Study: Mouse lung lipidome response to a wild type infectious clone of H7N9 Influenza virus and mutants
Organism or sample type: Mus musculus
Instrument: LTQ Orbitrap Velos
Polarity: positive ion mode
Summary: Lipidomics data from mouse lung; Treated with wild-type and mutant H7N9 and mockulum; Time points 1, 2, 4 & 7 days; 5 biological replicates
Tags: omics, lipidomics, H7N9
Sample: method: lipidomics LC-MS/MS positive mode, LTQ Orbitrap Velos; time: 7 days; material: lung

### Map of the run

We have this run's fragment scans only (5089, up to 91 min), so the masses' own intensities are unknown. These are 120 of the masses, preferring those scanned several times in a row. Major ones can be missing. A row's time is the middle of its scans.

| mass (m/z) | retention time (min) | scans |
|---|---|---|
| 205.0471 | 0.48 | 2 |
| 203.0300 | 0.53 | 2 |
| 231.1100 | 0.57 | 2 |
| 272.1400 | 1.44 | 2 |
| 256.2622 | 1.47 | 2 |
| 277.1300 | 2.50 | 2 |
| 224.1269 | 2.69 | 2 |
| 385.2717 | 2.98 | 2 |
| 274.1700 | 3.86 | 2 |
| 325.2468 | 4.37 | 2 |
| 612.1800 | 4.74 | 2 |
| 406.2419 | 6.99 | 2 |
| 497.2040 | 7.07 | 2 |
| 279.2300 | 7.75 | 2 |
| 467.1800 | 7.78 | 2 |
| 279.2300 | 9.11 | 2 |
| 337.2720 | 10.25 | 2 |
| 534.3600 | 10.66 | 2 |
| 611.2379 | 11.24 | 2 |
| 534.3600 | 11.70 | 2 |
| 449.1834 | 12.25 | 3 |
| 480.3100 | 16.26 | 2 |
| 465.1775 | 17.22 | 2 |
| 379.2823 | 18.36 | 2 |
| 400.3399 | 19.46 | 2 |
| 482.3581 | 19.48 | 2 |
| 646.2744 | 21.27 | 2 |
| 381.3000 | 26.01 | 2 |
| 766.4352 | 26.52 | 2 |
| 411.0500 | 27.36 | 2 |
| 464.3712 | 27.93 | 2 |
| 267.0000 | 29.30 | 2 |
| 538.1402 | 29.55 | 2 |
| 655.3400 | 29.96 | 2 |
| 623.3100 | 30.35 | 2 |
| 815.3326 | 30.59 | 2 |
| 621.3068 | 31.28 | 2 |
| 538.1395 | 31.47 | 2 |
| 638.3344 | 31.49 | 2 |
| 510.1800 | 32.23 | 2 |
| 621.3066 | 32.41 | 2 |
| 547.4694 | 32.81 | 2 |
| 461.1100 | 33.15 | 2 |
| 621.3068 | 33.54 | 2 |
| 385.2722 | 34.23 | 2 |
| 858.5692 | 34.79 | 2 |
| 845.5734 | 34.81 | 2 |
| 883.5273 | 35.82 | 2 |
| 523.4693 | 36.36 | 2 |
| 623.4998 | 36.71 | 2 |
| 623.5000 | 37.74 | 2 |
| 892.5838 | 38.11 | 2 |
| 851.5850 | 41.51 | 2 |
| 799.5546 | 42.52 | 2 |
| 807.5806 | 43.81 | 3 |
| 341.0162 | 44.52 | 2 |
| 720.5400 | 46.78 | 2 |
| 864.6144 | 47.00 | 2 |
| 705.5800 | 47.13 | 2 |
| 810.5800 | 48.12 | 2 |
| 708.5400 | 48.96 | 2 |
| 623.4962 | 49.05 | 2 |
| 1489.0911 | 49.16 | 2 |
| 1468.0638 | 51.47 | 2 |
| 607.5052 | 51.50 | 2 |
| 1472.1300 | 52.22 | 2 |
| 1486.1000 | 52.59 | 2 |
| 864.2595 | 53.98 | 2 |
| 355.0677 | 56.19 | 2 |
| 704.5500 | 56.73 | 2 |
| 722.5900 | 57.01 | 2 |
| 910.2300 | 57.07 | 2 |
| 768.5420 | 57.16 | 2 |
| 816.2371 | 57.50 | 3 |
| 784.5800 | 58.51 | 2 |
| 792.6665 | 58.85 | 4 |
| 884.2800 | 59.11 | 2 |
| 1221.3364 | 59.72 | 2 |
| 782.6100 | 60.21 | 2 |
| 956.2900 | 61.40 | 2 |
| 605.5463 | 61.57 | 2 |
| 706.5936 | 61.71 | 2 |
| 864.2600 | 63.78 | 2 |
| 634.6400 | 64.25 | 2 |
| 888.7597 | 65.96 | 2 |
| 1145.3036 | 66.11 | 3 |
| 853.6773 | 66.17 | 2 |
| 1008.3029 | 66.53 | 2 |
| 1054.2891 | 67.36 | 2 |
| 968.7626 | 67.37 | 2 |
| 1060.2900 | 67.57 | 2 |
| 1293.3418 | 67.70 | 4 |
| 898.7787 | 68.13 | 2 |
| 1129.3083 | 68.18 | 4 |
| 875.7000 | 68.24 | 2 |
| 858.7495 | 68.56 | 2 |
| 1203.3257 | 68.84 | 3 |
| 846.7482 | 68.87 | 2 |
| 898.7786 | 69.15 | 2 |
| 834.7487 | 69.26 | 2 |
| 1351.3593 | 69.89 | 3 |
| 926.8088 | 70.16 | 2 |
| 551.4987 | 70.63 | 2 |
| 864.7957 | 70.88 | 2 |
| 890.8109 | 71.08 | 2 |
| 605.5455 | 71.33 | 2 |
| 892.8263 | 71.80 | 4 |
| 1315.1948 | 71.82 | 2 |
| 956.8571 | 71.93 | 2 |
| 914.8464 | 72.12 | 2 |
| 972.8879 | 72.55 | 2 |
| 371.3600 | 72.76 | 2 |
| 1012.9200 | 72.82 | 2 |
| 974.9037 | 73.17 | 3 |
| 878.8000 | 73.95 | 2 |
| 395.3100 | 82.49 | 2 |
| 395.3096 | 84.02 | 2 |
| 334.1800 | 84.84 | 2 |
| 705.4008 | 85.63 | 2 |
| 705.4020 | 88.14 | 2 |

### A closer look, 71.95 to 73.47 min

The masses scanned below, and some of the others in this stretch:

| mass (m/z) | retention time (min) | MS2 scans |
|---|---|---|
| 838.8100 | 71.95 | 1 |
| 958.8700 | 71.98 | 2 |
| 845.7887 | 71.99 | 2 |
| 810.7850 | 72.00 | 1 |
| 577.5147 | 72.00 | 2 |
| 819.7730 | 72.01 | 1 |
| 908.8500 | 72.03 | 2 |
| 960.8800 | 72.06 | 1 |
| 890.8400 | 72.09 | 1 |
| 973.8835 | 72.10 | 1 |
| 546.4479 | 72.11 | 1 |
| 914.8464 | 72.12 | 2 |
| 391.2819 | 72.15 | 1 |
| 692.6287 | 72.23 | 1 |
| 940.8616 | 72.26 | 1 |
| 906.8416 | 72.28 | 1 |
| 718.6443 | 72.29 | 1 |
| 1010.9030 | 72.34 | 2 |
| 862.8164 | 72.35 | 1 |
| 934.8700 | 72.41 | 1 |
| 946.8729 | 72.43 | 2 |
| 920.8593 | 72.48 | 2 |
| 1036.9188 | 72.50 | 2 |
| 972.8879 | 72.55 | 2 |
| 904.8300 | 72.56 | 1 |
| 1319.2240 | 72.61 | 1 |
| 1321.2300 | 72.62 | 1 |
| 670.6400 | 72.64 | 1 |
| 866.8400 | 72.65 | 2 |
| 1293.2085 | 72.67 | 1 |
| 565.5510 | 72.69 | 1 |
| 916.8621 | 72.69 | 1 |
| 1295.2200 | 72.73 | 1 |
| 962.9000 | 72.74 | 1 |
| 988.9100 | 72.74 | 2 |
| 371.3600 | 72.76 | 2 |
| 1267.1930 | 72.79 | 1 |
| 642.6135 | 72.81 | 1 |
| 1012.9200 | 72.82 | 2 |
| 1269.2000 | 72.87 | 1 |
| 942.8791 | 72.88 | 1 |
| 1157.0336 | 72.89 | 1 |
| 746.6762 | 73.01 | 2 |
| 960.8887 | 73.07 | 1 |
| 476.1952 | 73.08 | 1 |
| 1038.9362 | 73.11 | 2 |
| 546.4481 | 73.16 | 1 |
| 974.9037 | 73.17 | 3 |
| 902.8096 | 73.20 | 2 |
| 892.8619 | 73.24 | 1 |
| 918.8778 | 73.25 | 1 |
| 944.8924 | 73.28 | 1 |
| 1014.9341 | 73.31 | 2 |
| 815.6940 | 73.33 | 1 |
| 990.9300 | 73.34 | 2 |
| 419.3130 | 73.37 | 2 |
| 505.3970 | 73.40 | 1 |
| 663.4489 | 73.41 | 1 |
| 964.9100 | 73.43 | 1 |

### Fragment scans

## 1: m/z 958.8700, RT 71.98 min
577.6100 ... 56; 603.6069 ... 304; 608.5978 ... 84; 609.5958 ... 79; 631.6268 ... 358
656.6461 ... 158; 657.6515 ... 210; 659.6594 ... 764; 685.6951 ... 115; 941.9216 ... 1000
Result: Ion formula probably C61H114NO6+. The selected precursor is its M+2 isotope peak.

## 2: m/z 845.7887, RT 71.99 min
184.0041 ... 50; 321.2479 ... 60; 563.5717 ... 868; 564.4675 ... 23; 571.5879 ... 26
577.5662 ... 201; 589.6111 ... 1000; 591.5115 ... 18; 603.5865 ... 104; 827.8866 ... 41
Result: Ion formula probably C55H105O5+. This ion alone may not settle the call.

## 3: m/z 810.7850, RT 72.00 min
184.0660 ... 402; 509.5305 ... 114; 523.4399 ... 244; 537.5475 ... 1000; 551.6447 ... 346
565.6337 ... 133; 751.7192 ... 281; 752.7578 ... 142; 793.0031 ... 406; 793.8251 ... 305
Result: Ion formula probably C51H104NO5+. A better scan would help confirm this.

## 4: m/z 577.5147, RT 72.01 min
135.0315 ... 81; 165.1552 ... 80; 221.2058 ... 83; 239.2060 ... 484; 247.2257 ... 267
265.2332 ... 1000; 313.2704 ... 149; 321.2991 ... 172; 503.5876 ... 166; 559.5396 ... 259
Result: Composition C37H69O4+; not identified further. A better scan would help confirm this.

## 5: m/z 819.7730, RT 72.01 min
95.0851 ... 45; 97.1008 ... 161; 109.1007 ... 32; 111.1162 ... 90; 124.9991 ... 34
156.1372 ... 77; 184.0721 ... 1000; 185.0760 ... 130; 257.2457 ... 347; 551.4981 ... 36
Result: Low-mass fragments fit 111.1162 C8H15+, 97.1008 C7H13+. Formula: undetermined. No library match.

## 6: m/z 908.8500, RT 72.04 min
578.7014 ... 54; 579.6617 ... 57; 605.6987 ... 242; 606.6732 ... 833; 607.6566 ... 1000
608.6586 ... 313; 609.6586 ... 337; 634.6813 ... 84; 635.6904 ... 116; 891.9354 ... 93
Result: Ion formula probably C57H112NO6+. The selected precursor is its M+2 isotope peak.

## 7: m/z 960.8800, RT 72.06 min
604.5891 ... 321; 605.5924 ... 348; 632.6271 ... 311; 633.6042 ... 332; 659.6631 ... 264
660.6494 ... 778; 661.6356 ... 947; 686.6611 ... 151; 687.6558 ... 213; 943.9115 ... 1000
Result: Ion formula probably C61H116NO6+. The selected precursor is its M+2 isotope peak.

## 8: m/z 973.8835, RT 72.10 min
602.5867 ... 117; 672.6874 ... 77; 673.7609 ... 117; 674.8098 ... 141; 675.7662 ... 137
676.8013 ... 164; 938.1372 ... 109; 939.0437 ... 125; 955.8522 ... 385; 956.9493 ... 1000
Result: Ion formula probably C61H117N2O6+. This ion alone may not settle the call.

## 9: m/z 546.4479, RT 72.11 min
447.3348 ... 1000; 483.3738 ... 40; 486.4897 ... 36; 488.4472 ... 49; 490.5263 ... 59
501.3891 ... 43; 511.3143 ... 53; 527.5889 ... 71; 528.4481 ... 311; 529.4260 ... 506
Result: Ion formula probably C34H60NO4+. A better scan would help confirm this.

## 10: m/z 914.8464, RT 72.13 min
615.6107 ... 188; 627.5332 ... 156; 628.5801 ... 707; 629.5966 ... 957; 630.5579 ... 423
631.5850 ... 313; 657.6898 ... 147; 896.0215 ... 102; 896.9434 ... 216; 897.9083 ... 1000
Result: Ion formula probably C59H112NO5+. This ion alone may not settle the call.

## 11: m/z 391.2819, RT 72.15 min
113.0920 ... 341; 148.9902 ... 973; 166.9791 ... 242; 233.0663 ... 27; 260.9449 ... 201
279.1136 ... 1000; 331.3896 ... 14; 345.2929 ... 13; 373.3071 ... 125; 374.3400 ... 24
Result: Ion formula probably C24H39O4+. A better scan would help confirm this. Some main peaks are unassigned, so the spectrum may be mixed.

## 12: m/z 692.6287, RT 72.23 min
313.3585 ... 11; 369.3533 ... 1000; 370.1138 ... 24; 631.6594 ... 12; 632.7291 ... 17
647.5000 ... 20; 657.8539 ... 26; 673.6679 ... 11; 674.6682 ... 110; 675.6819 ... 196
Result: Ion formula probably C47H82NO2+.

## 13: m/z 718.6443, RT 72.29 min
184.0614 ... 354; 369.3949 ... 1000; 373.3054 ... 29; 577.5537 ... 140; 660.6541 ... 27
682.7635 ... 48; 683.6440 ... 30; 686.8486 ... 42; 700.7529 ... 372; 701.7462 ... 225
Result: Ion formula probably C49H84NO2+. A better scan would help confirm this. Estimated probability 0.77.
Annotated peaks: 577.5537 C41H71N+•

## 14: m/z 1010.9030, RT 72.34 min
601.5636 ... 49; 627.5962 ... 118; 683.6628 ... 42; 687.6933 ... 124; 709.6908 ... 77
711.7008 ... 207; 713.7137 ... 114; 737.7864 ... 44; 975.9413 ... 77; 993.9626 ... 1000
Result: Composition C65H120NO6+; not identified further. A better scan would help confirm this. Some main peaks are unassigned, so the spectrum may be mixed.

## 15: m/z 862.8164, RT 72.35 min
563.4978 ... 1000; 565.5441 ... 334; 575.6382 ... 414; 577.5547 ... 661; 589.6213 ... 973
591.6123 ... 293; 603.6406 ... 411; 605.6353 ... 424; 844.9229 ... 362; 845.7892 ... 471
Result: Ion formula probably C55H108NO5+.

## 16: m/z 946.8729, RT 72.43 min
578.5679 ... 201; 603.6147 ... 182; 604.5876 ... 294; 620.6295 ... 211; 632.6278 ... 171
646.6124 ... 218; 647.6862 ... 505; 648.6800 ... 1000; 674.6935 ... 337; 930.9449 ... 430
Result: Ion formula probably C60H116NO6+.

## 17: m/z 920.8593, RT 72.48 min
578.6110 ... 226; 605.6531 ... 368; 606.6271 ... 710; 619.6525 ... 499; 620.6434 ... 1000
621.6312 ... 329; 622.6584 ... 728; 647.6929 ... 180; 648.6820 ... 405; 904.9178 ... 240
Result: Ion formula probably C58H114NO6+.

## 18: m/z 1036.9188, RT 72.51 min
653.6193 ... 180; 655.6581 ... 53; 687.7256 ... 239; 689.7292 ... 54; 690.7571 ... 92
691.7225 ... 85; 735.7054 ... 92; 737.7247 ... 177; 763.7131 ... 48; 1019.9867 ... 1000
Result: Ion formula probably C67H122NO6+. Some main peaks are unassigned, so the spectrum may be mixed.

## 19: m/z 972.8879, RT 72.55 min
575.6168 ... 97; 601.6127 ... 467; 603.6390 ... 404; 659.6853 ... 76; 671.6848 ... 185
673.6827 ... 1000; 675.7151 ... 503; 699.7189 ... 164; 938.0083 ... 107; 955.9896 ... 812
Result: Ion formula probably C62H118NO6+. Estimated probability 0.87.
Annotated peaks: 603.6390 C42H83O+; 673.6827 C46H89O2+

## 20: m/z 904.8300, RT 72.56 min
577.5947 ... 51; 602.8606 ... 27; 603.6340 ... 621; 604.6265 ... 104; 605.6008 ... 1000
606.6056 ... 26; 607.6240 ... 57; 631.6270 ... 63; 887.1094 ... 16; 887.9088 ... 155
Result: Composition C57H110NO6+; not identified further. A better scan would help confirm this.

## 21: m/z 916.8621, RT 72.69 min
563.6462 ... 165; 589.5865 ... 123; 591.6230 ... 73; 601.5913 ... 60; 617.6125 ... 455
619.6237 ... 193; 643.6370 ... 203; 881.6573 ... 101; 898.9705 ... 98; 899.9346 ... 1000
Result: Ion formula probably C59H114NO5+.

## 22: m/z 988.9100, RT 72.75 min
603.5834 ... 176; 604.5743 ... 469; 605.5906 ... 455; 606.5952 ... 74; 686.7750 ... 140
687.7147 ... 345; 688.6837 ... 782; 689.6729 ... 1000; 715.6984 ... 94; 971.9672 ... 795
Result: Composition C63H120NO6+; not identified further. The selected precursor is its M+2 isotope peak.

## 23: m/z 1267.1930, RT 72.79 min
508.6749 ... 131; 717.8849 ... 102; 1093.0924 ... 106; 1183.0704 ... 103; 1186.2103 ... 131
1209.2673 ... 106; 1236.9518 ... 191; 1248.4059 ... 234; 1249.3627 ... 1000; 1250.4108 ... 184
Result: Ion formula probably C86H156NO4+. This ion alone may not settle the call.

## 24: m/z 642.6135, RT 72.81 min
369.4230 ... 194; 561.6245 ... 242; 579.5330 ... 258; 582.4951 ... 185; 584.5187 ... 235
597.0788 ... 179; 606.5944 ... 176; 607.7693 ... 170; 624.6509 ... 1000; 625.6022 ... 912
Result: Composition C43H80NO2+; not identified further. A better scan would help confirm this.

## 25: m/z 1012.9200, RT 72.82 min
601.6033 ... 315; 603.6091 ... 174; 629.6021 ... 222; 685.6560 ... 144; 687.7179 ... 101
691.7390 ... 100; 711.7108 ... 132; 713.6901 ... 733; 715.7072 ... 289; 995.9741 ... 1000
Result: Ion formula probably C65H122NO6+.

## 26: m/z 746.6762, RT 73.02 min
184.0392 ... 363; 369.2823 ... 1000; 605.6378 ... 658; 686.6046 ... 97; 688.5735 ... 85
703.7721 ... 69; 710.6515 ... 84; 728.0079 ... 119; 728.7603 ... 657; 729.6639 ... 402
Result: Ion formula probably C51H88NO2+. A better scan would help confirm this.

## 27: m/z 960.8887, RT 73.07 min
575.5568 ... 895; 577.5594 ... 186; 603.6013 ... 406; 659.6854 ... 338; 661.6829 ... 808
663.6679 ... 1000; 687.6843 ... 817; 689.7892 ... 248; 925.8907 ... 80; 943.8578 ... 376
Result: Ion formula probably C61H118NO6+. A better scan would help confirm this.

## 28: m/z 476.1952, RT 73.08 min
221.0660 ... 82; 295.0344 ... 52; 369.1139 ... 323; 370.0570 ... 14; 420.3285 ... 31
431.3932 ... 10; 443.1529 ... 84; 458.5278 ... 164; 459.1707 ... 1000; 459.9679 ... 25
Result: Mass differences fit NH3 to 459.1707. Formula: undetermined. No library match.

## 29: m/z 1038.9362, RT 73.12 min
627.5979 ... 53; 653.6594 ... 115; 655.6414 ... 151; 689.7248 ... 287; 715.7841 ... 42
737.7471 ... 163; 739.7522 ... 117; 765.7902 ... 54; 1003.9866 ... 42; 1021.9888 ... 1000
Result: Ion formula probably C67H124NO6+. Some main peaks are unassigned, so the spectrum may be mixed.

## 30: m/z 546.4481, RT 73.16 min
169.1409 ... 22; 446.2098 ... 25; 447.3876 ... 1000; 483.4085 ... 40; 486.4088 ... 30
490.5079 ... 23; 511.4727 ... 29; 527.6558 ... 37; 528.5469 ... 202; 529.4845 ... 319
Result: Ion formula probably C34H60NO4+. A better scan would help confirm this.

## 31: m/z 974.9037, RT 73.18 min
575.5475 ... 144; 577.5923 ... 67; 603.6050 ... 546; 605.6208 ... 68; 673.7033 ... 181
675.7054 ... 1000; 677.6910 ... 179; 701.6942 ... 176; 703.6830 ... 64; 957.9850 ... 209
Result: Ion formula probably C62H120NO6+.

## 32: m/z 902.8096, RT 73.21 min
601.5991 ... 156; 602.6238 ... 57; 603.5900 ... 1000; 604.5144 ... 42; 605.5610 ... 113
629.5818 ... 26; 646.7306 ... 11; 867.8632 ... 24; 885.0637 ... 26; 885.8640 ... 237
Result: Ion formula probably C57H108NO6+. Estimated probability 0.57.
Annotated peaks: 602.6238 C41H80NO+

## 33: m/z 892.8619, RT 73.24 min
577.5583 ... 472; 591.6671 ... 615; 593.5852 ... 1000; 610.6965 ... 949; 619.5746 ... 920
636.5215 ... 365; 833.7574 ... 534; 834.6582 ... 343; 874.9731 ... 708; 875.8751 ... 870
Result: Ion formula probably C57H114NO5+.

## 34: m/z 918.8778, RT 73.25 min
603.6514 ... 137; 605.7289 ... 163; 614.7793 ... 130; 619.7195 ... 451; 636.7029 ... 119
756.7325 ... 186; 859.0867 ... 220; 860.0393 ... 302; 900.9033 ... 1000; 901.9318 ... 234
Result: Ion formula probably C59H116NO5+. A better scan would help confirm this.

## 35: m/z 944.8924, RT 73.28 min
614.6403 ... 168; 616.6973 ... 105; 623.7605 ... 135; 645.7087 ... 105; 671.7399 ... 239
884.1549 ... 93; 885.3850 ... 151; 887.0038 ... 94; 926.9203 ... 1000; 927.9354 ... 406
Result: Ion formula probably C61H118NO5+. A better scan would help confirm this.

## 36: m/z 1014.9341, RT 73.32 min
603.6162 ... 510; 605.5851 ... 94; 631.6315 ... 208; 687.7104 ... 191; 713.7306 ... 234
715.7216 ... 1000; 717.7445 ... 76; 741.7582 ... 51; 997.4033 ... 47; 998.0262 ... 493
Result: Composition C65H124NO6+; not identified further. A better scan would help confirm this.

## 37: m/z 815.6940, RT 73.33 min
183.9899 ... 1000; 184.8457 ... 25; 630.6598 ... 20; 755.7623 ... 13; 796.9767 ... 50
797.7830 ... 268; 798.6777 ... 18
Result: Ion formula probably C47H96N2O6P+. A better scan would help confirm this. Some main peaks are unassigned, so the spectrum may be mixed.

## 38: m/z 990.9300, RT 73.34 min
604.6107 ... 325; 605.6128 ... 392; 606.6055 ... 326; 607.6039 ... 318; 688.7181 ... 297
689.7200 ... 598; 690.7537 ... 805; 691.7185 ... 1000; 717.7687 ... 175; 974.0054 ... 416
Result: Ion formula probably C63H122NO6+. The selected precursor is its M+2 isotope peak.

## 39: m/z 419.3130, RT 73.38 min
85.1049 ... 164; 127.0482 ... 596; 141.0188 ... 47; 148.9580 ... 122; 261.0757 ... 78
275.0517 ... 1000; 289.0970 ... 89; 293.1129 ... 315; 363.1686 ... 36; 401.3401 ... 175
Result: Composition C26H43O4+; not identified further. A better scan would help confirm this. Some main peaks are unassigned, so the spectrum may be mixed.

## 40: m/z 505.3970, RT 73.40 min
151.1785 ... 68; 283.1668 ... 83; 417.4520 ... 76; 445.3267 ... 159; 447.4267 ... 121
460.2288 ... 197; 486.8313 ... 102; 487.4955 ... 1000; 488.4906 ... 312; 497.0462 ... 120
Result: Ion formula probably C30H53N2O4+. A better scan would help confirm this. Some main peaks are unassigned, so the spectrum may be mixed.

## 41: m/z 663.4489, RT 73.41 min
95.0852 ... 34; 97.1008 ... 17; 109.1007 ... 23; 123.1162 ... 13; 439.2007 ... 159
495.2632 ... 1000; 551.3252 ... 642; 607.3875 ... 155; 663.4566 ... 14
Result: Likely Tris(2,4-di-tert-butylphenyl)phosphate, CC(C)(C)c1ccc(OP(=O)(Oc2ccc(C(C)(C)C)cc2C(C)(C)C)Oc2ccc(C(C)(C)C)cc2C(C)(C)C)c(C(C)(C)C)c1 (C42H63O4P, [M+H]+). Estimated probability 0.80. Likely class: Organic phosphoric acids and derivatives.
Ranked candidates for C42H63O4P [M+H]+: Tris(2,4-di-tert-butylphenyl)phosphate, CC(C)(C)c1ccc(OP(=O)(Oc2ccc(C(C)(C)C)cc2C(C)(C)C)Oc2ccc(C(C)(C)C)cc2C(C)(C)C)c(C(C)(C)C)c1 80%; tris(3,5-ditert-butylphenyl) phosphate, CC(C)(C)c1cc(OP(=O)(Oc2cc(C(C)(C)C)cc(C(C)(C)C)c2)Oc2cc(C(C)(C)C)cc(C(C)(C)C)c2)cc(C(C)(C)C)c1 4%; not listed 16%
Annotated peaks: 439.2007 C26H32O4P+; 495.2632 C30H40O4P+ loss of C12H24; 551.3252 C34H48O4P+ loss of C8H16; 607.3875 C38H56O4P+ loss of C4H8; 663.4566 C42H64O4P+ precursor

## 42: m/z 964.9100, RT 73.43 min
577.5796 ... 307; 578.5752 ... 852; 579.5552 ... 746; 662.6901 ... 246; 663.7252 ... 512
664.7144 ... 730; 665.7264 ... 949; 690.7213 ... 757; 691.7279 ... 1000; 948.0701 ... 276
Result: Ion formula probably C61H120NO6+. The selected precursor is its M+2 isotope peak.

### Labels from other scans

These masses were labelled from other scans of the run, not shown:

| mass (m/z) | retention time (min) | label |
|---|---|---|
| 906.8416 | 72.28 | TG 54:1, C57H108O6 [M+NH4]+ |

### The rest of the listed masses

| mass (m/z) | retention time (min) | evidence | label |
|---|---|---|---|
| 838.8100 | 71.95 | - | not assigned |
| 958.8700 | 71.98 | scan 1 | perhaps an isotope peak of C61H114NO6+ |
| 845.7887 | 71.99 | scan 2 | tentatively C55H105O5+ |
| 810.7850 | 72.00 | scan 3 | tentatively C51H104NO5+ |
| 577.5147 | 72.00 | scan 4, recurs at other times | probably C37H69O4+ (perhaps background, or a peak's tail) |
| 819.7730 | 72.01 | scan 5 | not assigned |
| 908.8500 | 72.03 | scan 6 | perhaps an isotope peak of C57H112NO6+ |
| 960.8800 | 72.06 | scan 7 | perhaps an isotope peak of C61H116NO6+ |
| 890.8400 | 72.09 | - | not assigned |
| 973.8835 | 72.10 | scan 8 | tentatively C61H117N2O6+ |
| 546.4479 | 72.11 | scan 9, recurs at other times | tentatively C34H60NO4+ (perhaps background, or a peak's tail) |
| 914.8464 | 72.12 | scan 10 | tentatively C59H112NO5+ |
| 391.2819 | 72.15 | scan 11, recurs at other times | tentatively C24H39O4+ (the spectrum may be mixed) (perhaps background, or a peak's tail) |
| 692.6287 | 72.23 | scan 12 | tentatively C47H82NO2+ |
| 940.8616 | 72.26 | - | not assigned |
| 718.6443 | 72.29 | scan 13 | tentatively C49H84NO2+ |
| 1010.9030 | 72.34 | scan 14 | probably C65H120NO6+ (the spectrum may be mixed) |
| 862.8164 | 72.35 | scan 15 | tentatively C55H108NO5+ |
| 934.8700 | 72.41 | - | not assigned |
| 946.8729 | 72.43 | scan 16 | tentatively C60H116NO6+ |
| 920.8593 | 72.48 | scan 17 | tentatively C58H114NO6+ |
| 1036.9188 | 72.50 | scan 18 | tentatively C67H122NO6+ (the spectrum may be mixed) |
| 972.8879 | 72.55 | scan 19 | tentatively C62H118NO6+ |
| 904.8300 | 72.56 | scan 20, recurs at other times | probably C57H110NO6+ (perhaps background, or a peak's tail) |
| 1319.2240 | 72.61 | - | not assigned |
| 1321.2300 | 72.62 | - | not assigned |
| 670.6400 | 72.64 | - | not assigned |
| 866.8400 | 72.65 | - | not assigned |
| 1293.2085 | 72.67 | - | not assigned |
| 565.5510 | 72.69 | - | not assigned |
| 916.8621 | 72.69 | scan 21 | tentatively C59H114NO5+ |
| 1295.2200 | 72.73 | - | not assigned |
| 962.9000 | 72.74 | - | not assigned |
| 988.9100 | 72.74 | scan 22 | perhaps an isotope peak of C63H120NO6+ |
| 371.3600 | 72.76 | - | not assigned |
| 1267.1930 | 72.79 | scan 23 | tentatively C86H156NO4+ |
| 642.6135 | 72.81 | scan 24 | probably C43H80NO2+ |
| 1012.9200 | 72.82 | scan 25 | tentatively C65H122NO6+ |
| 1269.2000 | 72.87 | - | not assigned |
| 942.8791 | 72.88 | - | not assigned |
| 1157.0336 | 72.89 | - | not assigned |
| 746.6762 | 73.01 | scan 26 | tentatively C51H88NO2+ |
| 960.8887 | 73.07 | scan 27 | tentatively C61H118NO6+ |
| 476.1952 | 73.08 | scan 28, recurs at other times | not assigned (perhaps background, or a peak's tail) |
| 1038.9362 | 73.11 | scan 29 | tentatively C67H124NO6+ (the spectrum may be mixed) |
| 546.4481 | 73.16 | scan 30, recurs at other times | tentatively C34H60NO4+ (perhaps background, or a peak's tail) |
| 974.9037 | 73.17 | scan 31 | tentatively C62H120NO6+ |
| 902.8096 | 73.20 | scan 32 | tentatively C57H108NO6+ |
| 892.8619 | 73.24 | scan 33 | tentatively C57H114NO5+ |
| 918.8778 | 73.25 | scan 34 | tentatively C59H116NO5+ |
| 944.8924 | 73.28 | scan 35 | tentatively C61H118NO5+ |
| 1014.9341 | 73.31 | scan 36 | probably C65H124NO6+ |
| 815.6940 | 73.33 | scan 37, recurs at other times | tentatively C47H96N2O6P+ (the spectrum may be mixed) (perhaps background, or a peak's tail) |
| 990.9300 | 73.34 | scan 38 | perhaps an isotope peak of C63H122NO6+ |
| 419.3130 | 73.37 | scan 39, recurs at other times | probably C26H43O4+ (the spectrum may be mixed) (perhaps background, or a peak's tail) |
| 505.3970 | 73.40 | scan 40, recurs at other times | tentatively C30H53N2O4+ (the spectrum may be mixed) (perhaps background, or a peak's tail) |
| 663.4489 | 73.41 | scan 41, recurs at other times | likely Tris(2,4-di-tert-butylphenyl)phosphate, C42H63O4P [M+H]+, usually a lab contaminant (perhaps background, or a peak's tail) |
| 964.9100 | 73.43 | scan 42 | perhaps an isotope peak of C61H120NO6+ |